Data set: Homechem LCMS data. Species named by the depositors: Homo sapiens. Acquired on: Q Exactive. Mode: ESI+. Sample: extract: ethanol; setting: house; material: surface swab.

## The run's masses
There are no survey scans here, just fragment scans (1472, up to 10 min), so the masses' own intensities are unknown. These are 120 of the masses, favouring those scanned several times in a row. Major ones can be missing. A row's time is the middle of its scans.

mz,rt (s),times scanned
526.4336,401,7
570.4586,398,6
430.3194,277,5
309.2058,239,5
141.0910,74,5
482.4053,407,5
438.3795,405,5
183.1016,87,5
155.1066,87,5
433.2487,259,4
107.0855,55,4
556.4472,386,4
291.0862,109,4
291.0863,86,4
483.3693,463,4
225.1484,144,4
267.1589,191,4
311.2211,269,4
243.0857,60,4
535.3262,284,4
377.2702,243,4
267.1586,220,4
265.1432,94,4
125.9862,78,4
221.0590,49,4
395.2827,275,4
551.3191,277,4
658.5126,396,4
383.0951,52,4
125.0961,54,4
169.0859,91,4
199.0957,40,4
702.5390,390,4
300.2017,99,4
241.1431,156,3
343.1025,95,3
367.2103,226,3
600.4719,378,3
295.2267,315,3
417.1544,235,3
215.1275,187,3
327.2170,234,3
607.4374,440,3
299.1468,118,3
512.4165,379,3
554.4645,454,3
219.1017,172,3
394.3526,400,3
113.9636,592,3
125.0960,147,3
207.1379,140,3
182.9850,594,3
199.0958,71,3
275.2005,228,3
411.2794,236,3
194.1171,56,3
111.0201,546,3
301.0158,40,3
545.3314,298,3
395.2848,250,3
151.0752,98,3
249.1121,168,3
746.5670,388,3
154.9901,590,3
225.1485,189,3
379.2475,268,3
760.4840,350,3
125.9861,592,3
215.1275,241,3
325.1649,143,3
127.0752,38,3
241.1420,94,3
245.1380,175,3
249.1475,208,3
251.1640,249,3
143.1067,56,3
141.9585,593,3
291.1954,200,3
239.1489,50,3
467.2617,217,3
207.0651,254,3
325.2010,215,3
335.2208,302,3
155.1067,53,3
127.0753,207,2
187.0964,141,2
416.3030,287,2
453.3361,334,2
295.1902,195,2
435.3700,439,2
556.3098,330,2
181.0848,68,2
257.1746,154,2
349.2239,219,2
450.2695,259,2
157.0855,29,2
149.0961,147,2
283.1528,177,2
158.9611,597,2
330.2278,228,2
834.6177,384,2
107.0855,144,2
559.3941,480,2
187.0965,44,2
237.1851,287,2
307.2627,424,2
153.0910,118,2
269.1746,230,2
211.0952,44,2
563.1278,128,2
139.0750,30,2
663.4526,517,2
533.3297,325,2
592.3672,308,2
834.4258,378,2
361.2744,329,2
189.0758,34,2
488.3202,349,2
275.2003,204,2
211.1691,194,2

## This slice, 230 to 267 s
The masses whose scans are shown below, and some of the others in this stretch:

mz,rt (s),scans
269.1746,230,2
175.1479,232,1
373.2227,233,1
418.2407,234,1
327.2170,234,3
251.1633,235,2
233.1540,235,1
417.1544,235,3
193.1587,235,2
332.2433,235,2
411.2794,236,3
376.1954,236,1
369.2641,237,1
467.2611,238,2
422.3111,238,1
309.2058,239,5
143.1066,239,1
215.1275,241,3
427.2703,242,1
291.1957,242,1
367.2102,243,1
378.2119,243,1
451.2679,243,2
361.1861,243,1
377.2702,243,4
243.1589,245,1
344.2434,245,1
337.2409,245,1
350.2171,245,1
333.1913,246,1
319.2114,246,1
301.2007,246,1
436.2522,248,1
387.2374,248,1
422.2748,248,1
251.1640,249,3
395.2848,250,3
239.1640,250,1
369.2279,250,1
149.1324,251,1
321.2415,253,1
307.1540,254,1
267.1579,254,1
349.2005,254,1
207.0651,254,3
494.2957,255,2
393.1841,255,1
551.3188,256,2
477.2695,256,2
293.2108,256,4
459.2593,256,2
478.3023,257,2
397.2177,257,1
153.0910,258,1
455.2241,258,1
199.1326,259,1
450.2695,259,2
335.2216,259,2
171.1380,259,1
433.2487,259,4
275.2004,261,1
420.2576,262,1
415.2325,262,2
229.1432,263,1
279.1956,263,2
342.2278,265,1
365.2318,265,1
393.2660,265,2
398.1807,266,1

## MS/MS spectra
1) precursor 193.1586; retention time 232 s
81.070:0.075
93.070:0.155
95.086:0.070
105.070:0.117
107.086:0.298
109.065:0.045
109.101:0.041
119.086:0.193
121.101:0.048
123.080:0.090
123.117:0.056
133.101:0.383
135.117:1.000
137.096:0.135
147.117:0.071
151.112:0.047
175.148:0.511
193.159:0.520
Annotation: Composition C13H21O+; not identified further. (p = 1.00).
Assigned peaks:
  193.159 C13H21O+ (precursor)
  175.148 C13H19+ (loss of H2O)
  151.112 C10H15O+ (loss of C3H6)
  147.117 C11H15+ (loss of C2H6O)
  137.096 C9H13O+ (loss of C4H8)
  135.117 C10H15+ (loss of C3H6O)
  133.101 C10H13+ (loss of C3H8O)
  123.117 C9H15+ (loss of C4H6O)
  123.080 C8H11O+ (loss of C5H10)
  121.101 C9H13+ (loss of C4H8O)
  119.086 C9H11+ (loss of C4H10O)
  109.101 C8H13+ (loss of C5H8O)
  109.065 C7H9O+ (loss of C6H12)
  107.086 C8H11+ (loss of C5H10O)
  105.070 C8H9+ (loss of C5H12O)
  95.086 C7H11+ (loss of C6H10O)
  93.070 C7H9+ (loss of C6H12O)
  81.070 C6H9+ (loss of C7H12O)

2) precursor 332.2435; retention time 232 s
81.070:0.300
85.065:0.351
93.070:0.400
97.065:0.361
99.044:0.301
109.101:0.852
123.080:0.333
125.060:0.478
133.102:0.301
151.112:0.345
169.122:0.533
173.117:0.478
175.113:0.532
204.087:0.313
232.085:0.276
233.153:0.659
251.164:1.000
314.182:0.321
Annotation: Composition C17H34NO5+; not identified further. (p = 0.93).
Assigned peaks:
  251.164 C15H23O3+
  233.153 C15H21O2+
  204.087 C8H14NO5+ (loss of C9H20)
  175.113 C12H15O+
  173.117 C9H17O3+ (loss of C8H17NO2)
  169.122 C10H17O2+ (loss of C7H17NO3)
  151.112 C10H15O+
  133.102 C10H13+
  125.060 C7H9O2+
  123.080 C8H11O+
  109.101 C8H13+
  99.044 C5H7O2+
  97.065 C6H9O+
  93.070 C7H9+
  85.065 C5H9O+
  81.070 C6H9+

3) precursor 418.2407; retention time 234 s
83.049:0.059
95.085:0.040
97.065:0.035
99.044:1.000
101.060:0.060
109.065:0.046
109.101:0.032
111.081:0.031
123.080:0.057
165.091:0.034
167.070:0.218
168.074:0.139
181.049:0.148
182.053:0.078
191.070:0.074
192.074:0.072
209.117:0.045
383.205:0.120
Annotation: Ion formula probably C16H32N7O6+. Another ion of the same compound would help confirm this. (p = 0.77).
Assigned peaks:
  383.205 C16H27N6O5+ (loss of H2O + NH3)
  191.070 C11H11O3+
  181.049 C9H9O4+
  167.070 C9H11O3+
  123.080 C8H11O+
  109.065 C7H9O+
  101.060 C5H9O2+
  99.044 C5H7O2+
  95.085 C7H11+
  83.049 C5H7O+

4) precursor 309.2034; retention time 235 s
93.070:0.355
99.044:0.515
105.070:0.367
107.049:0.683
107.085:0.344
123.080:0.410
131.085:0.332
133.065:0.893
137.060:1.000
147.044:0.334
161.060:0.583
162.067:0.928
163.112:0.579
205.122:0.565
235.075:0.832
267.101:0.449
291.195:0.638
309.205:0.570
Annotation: Ion formula probably C18H29O4+. (p = 0.79).
Assigned peaks:
  309.205 C18H29O4+ (precursor)
  291.195 C18H27O3+ (loss of H2O)
  205.122 C13H17O2+ (loss of C5H12O2)
  163.112 C11H15O+ (loss of C7H14O3)
  162.067 C10H10O2+•
  161.060 C10H9O2+
  147.044 C9H7O2+
  137.060 C8H9O2+ (loss of C10H20O2)
  133.065 C9H9O+ (loss of C9H20O3)
  131.085 C10H11+ (loss of C8H18O4)
  123.080 C8H11O+ (loss of C10H18O3)
  107.085 C8H11+
  107.049 C7H7O+
  105.070 C8H9+
  99.044 C5H7O2+
  93.070 C7H9+

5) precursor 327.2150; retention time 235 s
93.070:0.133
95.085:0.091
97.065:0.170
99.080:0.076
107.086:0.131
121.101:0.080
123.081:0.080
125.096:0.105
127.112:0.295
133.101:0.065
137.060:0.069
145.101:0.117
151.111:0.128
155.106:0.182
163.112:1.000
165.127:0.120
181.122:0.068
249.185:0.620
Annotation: C18H31O5+; most likely C18H30O5 as [M+H]+. No structure assigned. (p = 0.86).
Assigned peaks:
  249.185 C16H25O2+ (loss of C2H6O3)
  181.122 C11H17O2+ (loss of C7H14O3)
  165.127 C11H17O+ (loss of C7H14O4)
  163.112 C11H15O+ (loss of C7H16O4)
  155.106 C9H15O2+ (loss of C9H16O3)
  151.111 C10H15O+ (loss of C8H16O4)
  145.101 C11H13+
  137.060 C8H9O2+ (loss of C10H22O3)
  133.101 C10H13+ (loss of C8H18O5)
  127.112 C8H15O+
  125.096 C8H13O+
  123.081 C8H11O+
  121.101 C9H13+
  107.086 C8H11+
  99.080 C6H11O+
  97.065 C6H9O+
  95.085 C7H11+
  93.070 C7H9+

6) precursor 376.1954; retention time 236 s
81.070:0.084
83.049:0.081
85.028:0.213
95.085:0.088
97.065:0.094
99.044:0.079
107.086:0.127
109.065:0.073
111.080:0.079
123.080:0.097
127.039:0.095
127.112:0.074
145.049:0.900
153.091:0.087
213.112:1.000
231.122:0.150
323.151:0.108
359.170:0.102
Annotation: C17H30NO8+; most likely C17H26O8 as [M+NH4]+. No structure assigned. (p = 0.92).
Assigned peaks:
  359.170 C17H27O8+ (loss of NH3)
  231.122 C11H19O5+ (loss of C6H11NO3)
  213.112 C11H17O4+ (loss of C6H13NO4)
  153.091 C9H13O2+
  145.049 C6H9O4+
  127.112 C8H15O+
  127.039 C6H7O3+
  123.080 C8H11O+
  111.080 C7H11O+
  109.065 C7H9O+
  107.086 C8H11+
  99.044 C5H7O2+
  97.065 C6H9O+
  95.085 C7H11+
  85.028 C4H5O2+
  83.049 C5H7O+
  81.070 C6H9+

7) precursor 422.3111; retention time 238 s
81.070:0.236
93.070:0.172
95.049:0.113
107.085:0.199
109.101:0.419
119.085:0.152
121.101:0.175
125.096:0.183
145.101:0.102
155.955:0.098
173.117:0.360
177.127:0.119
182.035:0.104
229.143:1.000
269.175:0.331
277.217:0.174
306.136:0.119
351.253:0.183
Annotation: C21H44NO7+; most likely C21H40O7 as [M+NH4]+. No structure assigned. (p = 0.92). Class: Fatty Acyls.
Assigned peaks:
  351.253 C21H35O4+
  229.143 C12H21O4+
  177.127 C12H17O+
  173.117 C9H17O3+
  145.101 C11H13+
  125.096 C8H13O+
  121.101 C9H13+
  119.085 C9H11+
  109.101 C8H13+
  107.085 C8H11+
  95.049 C6H7O+
  93.070 C7H9+
  81.070 C6H9+

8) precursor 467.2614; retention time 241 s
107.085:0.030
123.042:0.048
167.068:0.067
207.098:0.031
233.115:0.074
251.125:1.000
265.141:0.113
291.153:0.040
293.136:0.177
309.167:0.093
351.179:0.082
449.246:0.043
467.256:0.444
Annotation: Ion formula probably C23H40NaO8+. (p = 0.70).
Assigned peaks:
  467.256 C23H40NaO8+ (precursor)
  351.179 C17H28NaO6+ (loss of C6H12O2)
  309.167 C15H26NaO5+ (loss of C8H14O3)
  293.136 C14H22NaO5+ (loss of C9H18O3)
  265.141 C13H22NaO4+
  251.125 C12H20NaO4+
  233.115 C12H18NaO3+
  167.068 C7H12NaO3+
  123.042 C5H8NaO2+

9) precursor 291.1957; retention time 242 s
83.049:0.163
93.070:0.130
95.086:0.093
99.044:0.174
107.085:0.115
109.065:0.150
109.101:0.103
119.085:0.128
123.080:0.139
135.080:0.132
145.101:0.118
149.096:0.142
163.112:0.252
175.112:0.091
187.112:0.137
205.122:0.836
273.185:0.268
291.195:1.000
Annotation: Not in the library, but it fragments like Isopetasol (CC(C)=C1CC2(C)C(=CC1=O)CCC(O)C2C) offset by +56.0262 = +C3H4O. Formula C18H26O3, [M+H]+. Treat the relationship as a lead only.
Assigned peaks:
  291.195 C18H27O3+ (precursor)
  273.185 C18H25O2+ (loss of H2O)
  205.122 C13H17O2+ (loss of C5H10O)
  187.112 C13H15O+ (loss of C5H12O2)
  175.112 C12H15O+ (loss of C6H12O2)
  163.112 C11H15O+ (loss of C7H12O2)
  149.096 C10H13O+ (loss of C8H14O2)
  145.101 C11H13+ (loss of C7H14O3)
  135.080 C9H11O+ (loss of C9H16O2)
  123.080 C8H11O+ (loss of C10H16O2)
  119.085 C9H11+ (loss of C9H16O3)
  109.101 C8H13+ (loss of C10H14O3)
  109.065 C7H9O+ (loss of C11H18O2)
  107.085 C8H11+ (loss of C10H16O3)
  99.044 C5H7O2+ (loss of C13H20O)
  95.086 C7H11+ (loss of C11H16O3)
  93.070 C7H9+ (loss of C11H18O3)

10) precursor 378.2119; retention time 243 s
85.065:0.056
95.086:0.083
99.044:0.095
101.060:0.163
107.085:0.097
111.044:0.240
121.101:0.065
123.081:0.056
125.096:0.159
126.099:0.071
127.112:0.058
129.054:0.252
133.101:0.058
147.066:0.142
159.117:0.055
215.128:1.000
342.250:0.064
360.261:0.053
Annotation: C17H32NO8+; most likely C17H28O8 as [M+NH4]+. No structure assigned. (p = 0.83). Class: Carboxylic acids and derivatives. This scan alone may not settle the call.
Ranked candidates for C17H28O8 [M+NH4]+:
  CC(C)(COC(=O)CCCCC(=O)O)COC(=O)CCCCC(=O)O (24%)
  6-[5-(5-carboxypentanoyloxy)pentoxy]-6-oxohexanoic acid, O=C(O)CCCCC(=O)OCCCCCOC(=O)CCCCC(=O)O (8%)
  6-[3-(5-carboxypentanoyloxy)pentoxy]-6-oxohexanoic acid, CCC(CCOC(=O)CCCCC(=O)O)OC(=O)CCCCC(=O)O (6%)
  6-[4-(5-carboxypentanoyloxy)pentoxy]-6-oxohexanoic acid, CC(CCCOC(=O)CCCCC(=O)O)OC(=O)CCCCC(=O)O (3%)
  something else (59%)
Assigned peaks:
  215.128 C11H19O4+ (loss of C6H13NO4)
  159.117 C12H15+
  147.066 C6H11O4+
  133.101 C10H13+
  129.054 C6H9O3+
  127.112 C8H15O+
  125.096 C8H13O+
  123.081 C8H11O+
  121.101 C9H13+
  111.044 C6H7O2+
  107.085 C8H11+
  101.060 C5H9O2+
  99.044 C5H7O2+
  95.086 C7H11+
  85.065 C5H9O+

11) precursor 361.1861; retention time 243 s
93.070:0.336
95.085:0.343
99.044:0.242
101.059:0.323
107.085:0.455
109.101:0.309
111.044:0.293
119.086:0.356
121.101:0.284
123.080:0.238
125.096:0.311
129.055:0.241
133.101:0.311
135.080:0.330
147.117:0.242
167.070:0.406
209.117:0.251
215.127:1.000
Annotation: Comes out with scan 10, and the two masses fit one molecule, C17H28O8, as [M+NH4]+ there and [M+H]+ here. The ion is then C17H29O8+.
Ranked candidates for C17H28O8 [M+H]+:
  CC(C)(COC(=O)CCCCC(=O)O)COC(=O)CCCCC(=O)O (42%)
  6-[5-(5-carboxypentanoyloxy)pentoxy]-6-oxohexanoic acid, O=C(O)CCCCC(=O)OCCCCCOC(=O)CCCCC(=O)O (9%)
  6-[3-(5-carboxypentanoyloxy)pentoxy]-6-oxohexanoic acid, CCC(CCOC(=O)CCCCC(=O)O)OC(=O)CCCCC(=O)O (8%)
  6-[2-(5-carboxypentanoyloxy)pentoxy]-6-oxohexanoic acid, CCCC(COC(=O)CCCCC(=O)O)OC(=O)CCCCC(=O)O (5%)
  6-[4-(5-carboxypentanoyloxy)pentoxy]-6-oxohexanoic acid, CC(CCCOC(=O)CCCCC(=O)O)OC(=O)CCCCC(=O)O (3%)
  something else (33%)
Assigned peaks:
  215.127 C11H19O4+ (loss of C6H10O4)
  209.117 C12H17O3+ (loss of C5H12O5)
  167.070 C9H11O3+ (loss of C8H18O5)
  147.117 C11H15+
  135.080 C9H11O+
  133.101 C10H13+
  129.055 C6H9O3+
  125.096 C8H13O+
  123.080 C8H11O+
  121.101 C9H13+
  119.086 C9H11+
  111.044 C6H7O2+
  109.101 C8H13+
  107.085 C8H11+
  101.059 C5H9O2+
  99.044 C5H7O2+
  95.085 C7H11+
  93.070 C7H9+

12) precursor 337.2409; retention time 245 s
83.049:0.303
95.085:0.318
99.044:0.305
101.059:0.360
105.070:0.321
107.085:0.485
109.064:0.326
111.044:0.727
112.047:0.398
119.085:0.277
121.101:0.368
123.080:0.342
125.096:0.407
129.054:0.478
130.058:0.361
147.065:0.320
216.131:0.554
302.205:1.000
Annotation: Losses from the precursor: H2O + NH3 to 302.205. Fragments with one fitting formula: 129.054 C6H9O3+, 125.096 C8H13O+, 123.080 C8H11O+, 121.101 C9H13+, 119.085 C9H11+, 111.044 C6H7O2+, 107.085 C8H11+, 105.070 C8H9+, 99.044 C5H7O2+, 95.085 C7H11+, 83.049 C5H7O+.

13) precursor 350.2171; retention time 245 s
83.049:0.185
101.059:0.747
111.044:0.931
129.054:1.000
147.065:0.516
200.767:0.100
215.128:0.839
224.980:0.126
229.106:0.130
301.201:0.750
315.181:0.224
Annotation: C16H32NO7+; most likely C16H28O7 as [M+NH4]+. No structure assigned. (p = 0.92).
Assigned peaks:
  315.181 C16H27O6+ (loss of H2O + NH3)
  215.128 C11H19O4+ (loss of C5H13NO3)
  147.065 C6H11O4+
  129.054 C6H9O3+
  111.044 C6H7O2+
  101.059 C5H9O2+
  83.049 C5H7O+

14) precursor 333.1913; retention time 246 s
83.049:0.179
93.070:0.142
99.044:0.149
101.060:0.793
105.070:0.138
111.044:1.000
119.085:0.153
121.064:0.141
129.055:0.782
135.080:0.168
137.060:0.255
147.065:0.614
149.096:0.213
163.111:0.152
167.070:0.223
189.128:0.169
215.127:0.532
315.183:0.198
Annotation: Elutes with scan 13, and the two masses fit one molecule, C16H28O7, as [M+NH4]+ there and [M+H]+ here. The ion is then C16H29O7+.
Assigned peaks:
  215.127 C11H19O4+ (loss of C5H10O3)
  189.128 C13H17O+
  167.070 C9H11O3+
  163.111 C11H15O+
  149.096 C10H13O+
  147.065 C6H11O4+ (loss of C10H18O3)
  137.060 C8H9O2+
  135.080 C9H11O+
  129.055 C6H9O3+
  121.064 C8H9O+
  119.085 C9H11+
  111.044 C6H7O2+
  105.070 C8H9+
  101.060 C5H9O2+
  99.044 C5H7O2+
  93.070 C7H9+
  83.049 C5H7O+

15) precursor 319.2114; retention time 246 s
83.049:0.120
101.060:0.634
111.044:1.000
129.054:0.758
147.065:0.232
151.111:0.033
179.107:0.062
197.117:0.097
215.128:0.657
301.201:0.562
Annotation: C16H31O6+; most likely C16H30O6 as [M+H]+. No structure assigned. (p = 1.00). Class: Fatty Acyls.
Ranked candidates for C16H30O6 [M+H]+:
  bis(3-hydroxy-2,2-dimethylpropyl) hexanedioate, CC(C)(CO)COC(=O)CCCCC(=O)OCC(C)(C)CO (21%)
  bis(5-hydroxypentyl) hexanedioate, O=C(CCCCC(=O)OCCCCCO)OCCCCCO (5%)
  something else (74%)
Assigned peaks:
  301.201 C16H29O5+ (loss of H2O)
  215.128 C11H19O4+ (loss of C5H12O2)
  147.065 C6H11O4+ (loss of C10H20O2)
  129.054 C6H9O3+ (loss of C10H22O3)
  111.044 C6H7O2+
  101.060 C5H9O2+
  83.049 C5H7O+

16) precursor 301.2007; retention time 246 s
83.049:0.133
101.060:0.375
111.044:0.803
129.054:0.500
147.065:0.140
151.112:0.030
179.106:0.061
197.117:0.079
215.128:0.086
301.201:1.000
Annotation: Elutes with scan 15, and together they fit one molecule, C16H30O6, as [M+H]+ there and [M+H-H2O]+ here. That would make the ion C16H29O5+.
Assigned peaks:
  301.201 C16H29O5+ (precursor)
  215.128 C11H19O4+ (loss of C5H10O)
  197.117 C11H17O3+ (loss of C5H12O2)
  147.065 C6H11O4+ (loss of C10H18O)
  129.054 C6H9O3+ (loss of C10H20O2)
  111.044 C6H7O2+ (loss of C10H22O3)
  101.060 C5H9O2+
  83.049 C5H7O+

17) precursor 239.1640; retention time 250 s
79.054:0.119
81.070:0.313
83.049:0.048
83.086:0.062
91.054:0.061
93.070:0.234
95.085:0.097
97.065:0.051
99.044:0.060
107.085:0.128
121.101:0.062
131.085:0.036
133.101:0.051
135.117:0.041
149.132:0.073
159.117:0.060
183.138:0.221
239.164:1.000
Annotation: Composition C14H23O3+; not identified further. (p = 1.00).
Assigned peaks:
  239.164 C14H23O3+ (precursor)
  183.138 C11H19O2+ (loss of C3H4O)
  159.117 C12H15+
  149.132 C11H17+ (loss of C3H6O3)
  135.117 C10H15+ (loss of C4H8O3)
  133.101 C10H13+ (loss of C4H10O3)
  131.085 C10H11+
  121.101 C9H13+ (loss of C5H10O3)
  107.085 C8H11+ (loss of C6H12O3)
  99.044 C5H7O2+ (loss of C9H16O)
  97.065 C6H9O+ (loss of C8H14O2)
  95.085 C7H11+ (loss of C7H12O3)
  93.070 C7H9+ (loss of C7H14O3)
  91.054 C7H7+ (loss of C7H16O3)
  83.086 C6H11+ (loss of C8H12O3)
  83.049 C5H7O+ (loss of C9H16O2)
  81.070 C6H9+ (loss of C8H14O3)
  79.054 C6H7+ (loss of C8H16O3)

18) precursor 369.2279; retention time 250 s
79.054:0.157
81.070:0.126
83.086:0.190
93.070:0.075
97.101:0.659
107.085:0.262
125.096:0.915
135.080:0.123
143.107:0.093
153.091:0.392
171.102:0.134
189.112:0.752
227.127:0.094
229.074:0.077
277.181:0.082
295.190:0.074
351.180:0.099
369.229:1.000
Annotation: Composition C20H33O6+; not identified further. (p = 0.98).
Assigned peaks:
  369.229 C20H33O6+ (precursor)
  295.190 C17H27O4+ (loss of C3H6O2)
  277.181 C17H25O3+ (loss of C3H8O3)
  227.127 C12H19O4+ (loss of C8H14O2)
  189.112 C9H17O4+ (loss of C11H16O2)
  171.102 C9H15O3+ (loss of C11H18O3)
  153.091 C9H13O2+
  143.107 C8H15O2+
  135.080 C9H11O+
  125.096 C8H13O+
  107.085 C8H11+
  97.101 C7H13+
  93.070 C7H9+
  83.086 C6H11+
  81.070 C6H9+
  79.054 C6H7+

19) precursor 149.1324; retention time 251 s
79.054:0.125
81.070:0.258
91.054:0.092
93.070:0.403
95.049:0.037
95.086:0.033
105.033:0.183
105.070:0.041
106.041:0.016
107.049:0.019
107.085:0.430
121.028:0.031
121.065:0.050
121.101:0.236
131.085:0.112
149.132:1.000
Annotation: Composition C11H17+; not identified further. (p = 1.00).
Assigned peaks:
  149.132 C11H17+ (precursor)
  121.101 C9H13+ (loss of C2H4)
  107.085 C8H11+ (loss of C3H6)
  105.070 C8H9+ (loss of C3H8)
  95.086 C7H11+ (loss of C4H6)
  93.070 C7H9+ (loss of C4H8)
  91.054 C7H7+ (loss of C4H10)
  81.070 C6H9+ (loss of C5H8)
  79.054 C6H7+ (loss of C5H10)

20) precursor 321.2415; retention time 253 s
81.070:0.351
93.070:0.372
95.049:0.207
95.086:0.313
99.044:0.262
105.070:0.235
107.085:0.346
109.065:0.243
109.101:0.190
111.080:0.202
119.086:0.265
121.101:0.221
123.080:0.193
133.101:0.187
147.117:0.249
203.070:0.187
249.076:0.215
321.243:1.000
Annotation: Composition C20H33O3+; not identified further. (p = 1.00).
Assigned peaks:
  321.243 C20H33O3+ (precursor)
  147.117 C11H15+ (loss of C9H18O3)
  133.101 C10H13+ (loss of C10H20O3)
  123.080 C8H11O+ (loss of C12H22O2)
  121.101 C9H13+
  119.086 C9H11+
  111.080 C7H11O+
  109.101 C8H13+
  109.065 C7H9O+
  107.085 C8H11+
  105.070 C8H9+
  99.044 C5H7O2+
  95.086 C7H11+
  95.049 C6H7O+
  93.070 C7H9+
  81.070 C6H9+

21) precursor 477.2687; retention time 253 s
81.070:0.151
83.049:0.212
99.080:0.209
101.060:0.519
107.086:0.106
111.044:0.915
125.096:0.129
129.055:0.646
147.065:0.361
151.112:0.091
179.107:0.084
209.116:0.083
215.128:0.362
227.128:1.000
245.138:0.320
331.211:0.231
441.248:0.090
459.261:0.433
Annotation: Composition C23H41O10+; not identified further. (p = 0.98).
Assigned peaks:
  441.248 C23H37O8+ (loss of 2 H2O)
  331.211 C17H31O6+ (loss of C6H10O4)
  245.138 C12H21O5+
  227.128 C12H19O4+
  215.128 C11H19O4+
  209.116 C12H17O3+
  179.107 C11H15O2+
  151.112 C10H15O+
  147.065 C6H11O4+
  129.055 C6H9O3+
  125.096 C8H13O+
  111.044 C6H7O2+
  107.086 C8H11+
  101.060 C5H9O2+
  99.080 C6H11O+
  83.049 C5H7O+
  81.070 C6H9+

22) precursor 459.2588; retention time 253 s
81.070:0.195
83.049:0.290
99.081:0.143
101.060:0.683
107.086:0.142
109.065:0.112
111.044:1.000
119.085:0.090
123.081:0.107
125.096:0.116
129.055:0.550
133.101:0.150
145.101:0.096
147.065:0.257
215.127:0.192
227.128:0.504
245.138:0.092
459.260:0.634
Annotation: Composition C23H39O9+; not identified further. (p = 0.93).
Assigned peaks:
  459.260 C23H39O9+ (precursor)
  245.138 C12H21O5+
  227.128 C12H19O4+
  215.127 C11H19O4+
  147.065 C6H11O4+
  145.101 C11H13+
  133.101 C10H13+
  129.055 C6H9O3+
  125.096 C8H13O+
  123.081 C8H11O+
  119.085 C9H11+
  111.044 C6H7O2+
  109.065 C7H9O+
  107.086 C8H11+
  101.060 C5H9O2+
  99.081 C6H11O+
  83.049 C5H7O+
  81.070 C6H9+

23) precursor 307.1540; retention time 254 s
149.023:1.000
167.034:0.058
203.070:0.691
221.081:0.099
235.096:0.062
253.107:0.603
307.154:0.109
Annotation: Composition C17H23O5+; not identified further. (p = 0.99).
Assigned peaks:
  307.154 C17H23O5+ (precursor)
  253.107 C13H17O5+ (loss of C4H6)
  235.096 C13H15O4+ (loss of C4H8O)
  221.081 C12H13O4+ (loss of C5H10O)
  203.070 C12H11O3+ (loss of C5H12O2)
  167.034 C8H7O4+ (loss of C9H16O)
  149.023 C8H5O3+ (loss of C9H18O2)

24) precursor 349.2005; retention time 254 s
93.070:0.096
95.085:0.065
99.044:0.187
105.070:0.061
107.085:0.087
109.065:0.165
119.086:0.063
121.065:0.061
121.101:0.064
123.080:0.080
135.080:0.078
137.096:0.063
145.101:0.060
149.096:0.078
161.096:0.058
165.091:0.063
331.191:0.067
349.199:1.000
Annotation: Composition C20H29O5+; not identified further. May be an in-source fragment. (p = 0.96).
Assigned peaks:
  349.199 C20H29O5+ (precursor)
  165.091 C10H13O2+ (loss of C10H16O3)
  161.096 C11H13O+ (loss of C9H16O4)
  149.096 C10H13O+
  145.101 C11H13+
  137.096 C9H13O+
  135.080 C9H11O+
  123.080 C8H11O+
  121.101 C9H13+
  121.065 C8H9O+
  119.086 C9H11+
  109.065 C7H9O+
  107.085 C8H11+
  105.070 C8H9+
  99.044 C5H7O2+
  95.085 C7H11+
  93.070 C7H9+

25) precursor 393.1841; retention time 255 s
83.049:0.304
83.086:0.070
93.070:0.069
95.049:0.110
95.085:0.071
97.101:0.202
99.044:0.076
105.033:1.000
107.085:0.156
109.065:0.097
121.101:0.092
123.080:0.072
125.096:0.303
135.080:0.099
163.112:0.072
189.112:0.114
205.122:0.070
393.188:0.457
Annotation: Ion formula probably C20H29N2O4S+. (p = 0.60).
Assigned peaks:
  393.188 C20H29N2O4S+ (precursor)
  205.122 C13H17O2+ (loss of C7H12N2O2S)
  189.112 C9H17O4+
  163.112 C11H15O+
  135.080 C9H11O+
  125.096 C8H13O+
  123.080 C8H11O+
  121.101 C9H13+
  109.065 C7H9O+
  107.085 C8H11+
  105.033 C7H5O+
  99.044 C5H7O2+
  97.101 C7H13+
  95.085 C7H11+
  95.049 C6H7O+
  93.070 C7H9+
  83.086 C6H11+
  83.049 C5H7O+

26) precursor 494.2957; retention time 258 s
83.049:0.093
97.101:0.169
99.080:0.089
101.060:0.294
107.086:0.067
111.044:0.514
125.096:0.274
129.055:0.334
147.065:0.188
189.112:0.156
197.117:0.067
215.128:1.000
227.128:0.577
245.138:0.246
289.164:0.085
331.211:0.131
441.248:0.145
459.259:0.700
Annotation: C23H44NO10+; most likely C23H40O10 as [M+NH4]+. No structure assigned. (p = 0.99).
Assigned peaks:
  459.259 C23H39O9+ (loss of H2O + NH3)
  441.248 C23H37O8+ (loss of 2 H2O + NH3)
  331.211 C17H31O6+ (loss of C6H13NO4)
  289.164 C14H25O6+
  245.138 C12H21O5+
  227.128 C12H19O4+
  215.128 C11H19O4+
  197.117 C11H17O3+
  189.112 C9H17O4+
  147.065 C6H11O4+
  129.055 C6H9O3+
  125.096 C8H13O+
  111.044 C6H7O2+
  107.086 C8H11+
  101.060 C5H9O2+
  99.080 C6H11O+
  97.101 C7H13+
  83.049 C5H7O+

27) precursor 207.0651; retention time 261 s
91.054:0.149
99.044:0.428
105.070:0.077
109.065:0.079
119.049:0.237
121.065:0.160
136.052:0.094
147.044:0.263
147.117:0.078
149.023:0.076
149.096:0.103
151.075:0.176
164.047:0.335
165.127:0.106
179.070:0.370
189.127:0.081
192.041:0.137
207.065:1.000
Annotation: Composition C11H11O4+; not identified further. (p = 1.00).
Assigned peaks:
  207.065 C11H11O4+ (precursor)
  192.041 C10H8O4+•
  179.070 C10H11O3+ (loss of CO)
  164.047 C9H8O3+•
  151.075 C9H11O2+ (loss of C2O2)
  149.023 C8H5O3+ (loss of C3H6O)
  147.044 C9H7O2+ (loss of C2H4O2)
  136.052 C8H8O2+•
  121.065 C8H9O+ (loss of C3H2O3)
  119.049 C8H7O+ (loss of C3H4O3)
  109.065 C7H9O+ (loss of C4H2O3)
  105.070 C8H9+ (loss of C3H2O4)
  99.044 C5H7O2+ (loss of C6H4O2)
  91.054 C7H7+ (loss of C4H4O4)

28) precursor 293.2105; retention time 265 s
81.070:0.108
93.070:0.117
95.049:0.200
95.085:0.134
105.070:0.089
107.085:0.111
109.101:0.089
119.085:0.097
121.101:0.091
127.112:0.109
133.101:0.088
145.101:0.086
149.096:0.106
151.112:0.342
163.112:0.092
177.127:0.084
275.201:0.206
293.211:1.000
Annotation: Composition C18H29O3+; not identified further. (p = 1.00).
Assigned peaks:
  293.211 C18H29O3+ (precursor)
  275.201 C18H27O2+ (loss of H2O)
  177.127 C12H17O+ (loss of C6H12O2)
  163.112 C11H15O+ (loss of C7H14O2)
  151.112 C10H15O+ (loss of C8H14O2)
  149.096 C10H13O+ (loss of C8H16O2)
  145.101 C11H13+ (loss of C7H16O3)
  133.101 C10H13+ (loss of C8H16O3)
  127.112 C8H15O+ (loss of C10H14O2)
  121.101 C9H13+ (loss of C9H16O3)
  119.085 C9H11+ (loss of C9H18O3)
  109.101 C8H13+ (loss of C10H16O3)
  107.085 C8H11+ (loss of C10H18O3)
  105.070 C8H9+ (loss of C10H20O3)
  95.085 C7H11+ (loss of C11H18O3)
  95.049 C6H7O+ (loss of C12H22O2)
  93.070 C7H9+
  81.070 C6H9+

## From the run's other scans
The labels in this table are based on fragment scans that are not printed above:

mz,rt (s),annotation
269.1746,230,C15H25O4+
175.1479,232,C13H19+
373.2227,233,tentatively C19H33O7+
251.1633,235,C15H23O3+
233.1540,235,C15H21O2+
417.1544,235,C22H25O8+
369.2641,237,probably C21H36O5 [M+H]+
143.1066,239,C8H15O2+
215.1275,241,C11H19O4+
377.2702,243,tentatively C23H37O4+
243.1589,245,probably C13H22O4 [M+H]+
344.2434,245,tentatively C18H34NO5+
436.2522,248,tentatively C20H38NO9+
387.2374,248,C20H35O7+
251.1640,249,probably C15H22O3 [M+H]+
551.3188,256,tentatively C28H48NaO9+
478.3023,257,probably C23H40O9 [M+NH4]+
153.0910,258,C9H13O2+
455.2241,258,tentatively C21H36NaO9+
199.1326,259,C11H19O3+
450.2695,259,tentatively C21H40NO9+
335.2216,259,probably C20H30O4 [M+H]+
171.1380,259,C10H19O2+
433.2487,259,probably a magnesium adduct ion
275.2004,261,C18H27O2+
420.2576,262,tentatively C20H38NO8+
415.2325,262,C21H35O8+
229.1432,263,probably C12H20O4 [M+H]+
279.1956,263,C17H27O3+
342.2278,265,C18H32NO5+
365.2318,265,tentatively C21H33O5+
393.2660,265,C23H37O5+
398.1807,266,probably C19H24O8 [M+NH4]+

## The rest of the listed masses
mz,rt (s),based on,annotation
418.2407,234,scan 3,tentatively C16H32N7O6+
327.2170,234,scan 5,probably C18H30O5 [M+H]+
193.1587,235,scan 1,C13H21O+
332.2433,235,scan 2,C17H34NO5+
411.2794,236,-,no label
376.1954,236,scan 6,probably C17H26O8 [M+NH4]+
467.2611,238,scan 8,tentatively C23H40NaO8+
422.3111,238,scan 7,probably C21H40O7 [M+NH4]+
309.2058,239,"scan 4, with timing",probably [M+H-H2O]+ of the molecule that gives 327.2170 (C18H30O5)
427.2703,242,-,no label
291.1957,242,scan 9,probably C18H26O3 [M+H]+
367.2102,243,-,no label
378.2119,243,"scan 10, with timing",probably [M+NH4]+ of the molecule that gives 361.1861 (C17H28O8)
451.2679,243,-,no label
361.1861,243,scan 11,probably C17H28O8 [M+H]+
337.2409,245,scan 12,no label
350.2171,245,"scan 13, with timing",probably [M+NH4]+ of the molecule that gives 333.1913 (C16H28O7)
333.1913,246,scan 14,probably C16H28O7 [M+H]+
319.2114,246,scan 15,probably C16H30O6 [M+H]+
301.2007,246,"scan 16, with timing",probably [M+H-H2O]+ of the molecule that gives 319.2114 (C16H30O6)
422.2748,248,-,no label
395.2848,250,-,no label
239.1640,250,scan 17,C14H23O3+
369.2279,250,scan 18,C20H33O6+
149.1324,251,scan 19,C11H17+
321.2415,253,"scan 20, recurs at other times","C20H33O3+ (perhaps background, or a peak's tail)"
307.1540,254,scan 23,C17H23O5+
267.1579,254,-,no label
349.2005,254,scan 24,probably C20H29O5+
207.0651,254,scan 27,C11H11O4+
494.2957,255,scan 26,probably C23H40O10 [M+NH4]+
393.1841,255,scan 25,tentatively C20H29N2O4S+
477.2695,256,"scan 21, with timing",probably [M+H]+ of the molecule that gives 494.2957 (C23H40O10)
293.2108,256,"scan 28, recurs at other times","C18H29O3+ (perhaps background, or a peak's tail)"
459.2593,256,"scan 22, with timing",probably [M+H-H2O]+ of the molecule that gives 494.2957 (C23H40O10)
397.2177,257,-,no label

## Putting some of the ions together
- At 234 s, 2 masses probably come from one molecule, C18H30O5: 327.2170 [M+H]+ and 309.2058 [M+H-H2O]+.
- At 243 s, 2 masses probably come from one molecule, C17H28O8: 361.1861 [M+H]+ and 378.2119 [M+NH4]+.
- At 246 s, 2 masses probably come from one molecule, C16H28O7: 333.1913 [M+H]+ and 350.2171 [M+NH4]+.
- At 246 s, 2 masses probably come from one molecule, C16H30O6: 319.2114 [M+H]+ and 301.2007 [M+H-H2O]+.
- At 255 s, 3 masses probably come from one molecule, C23H40O10: 494.2957 [M+NH4]+, 477.2695 [M+H]+ and 459.2593 [M+H-H2O]+.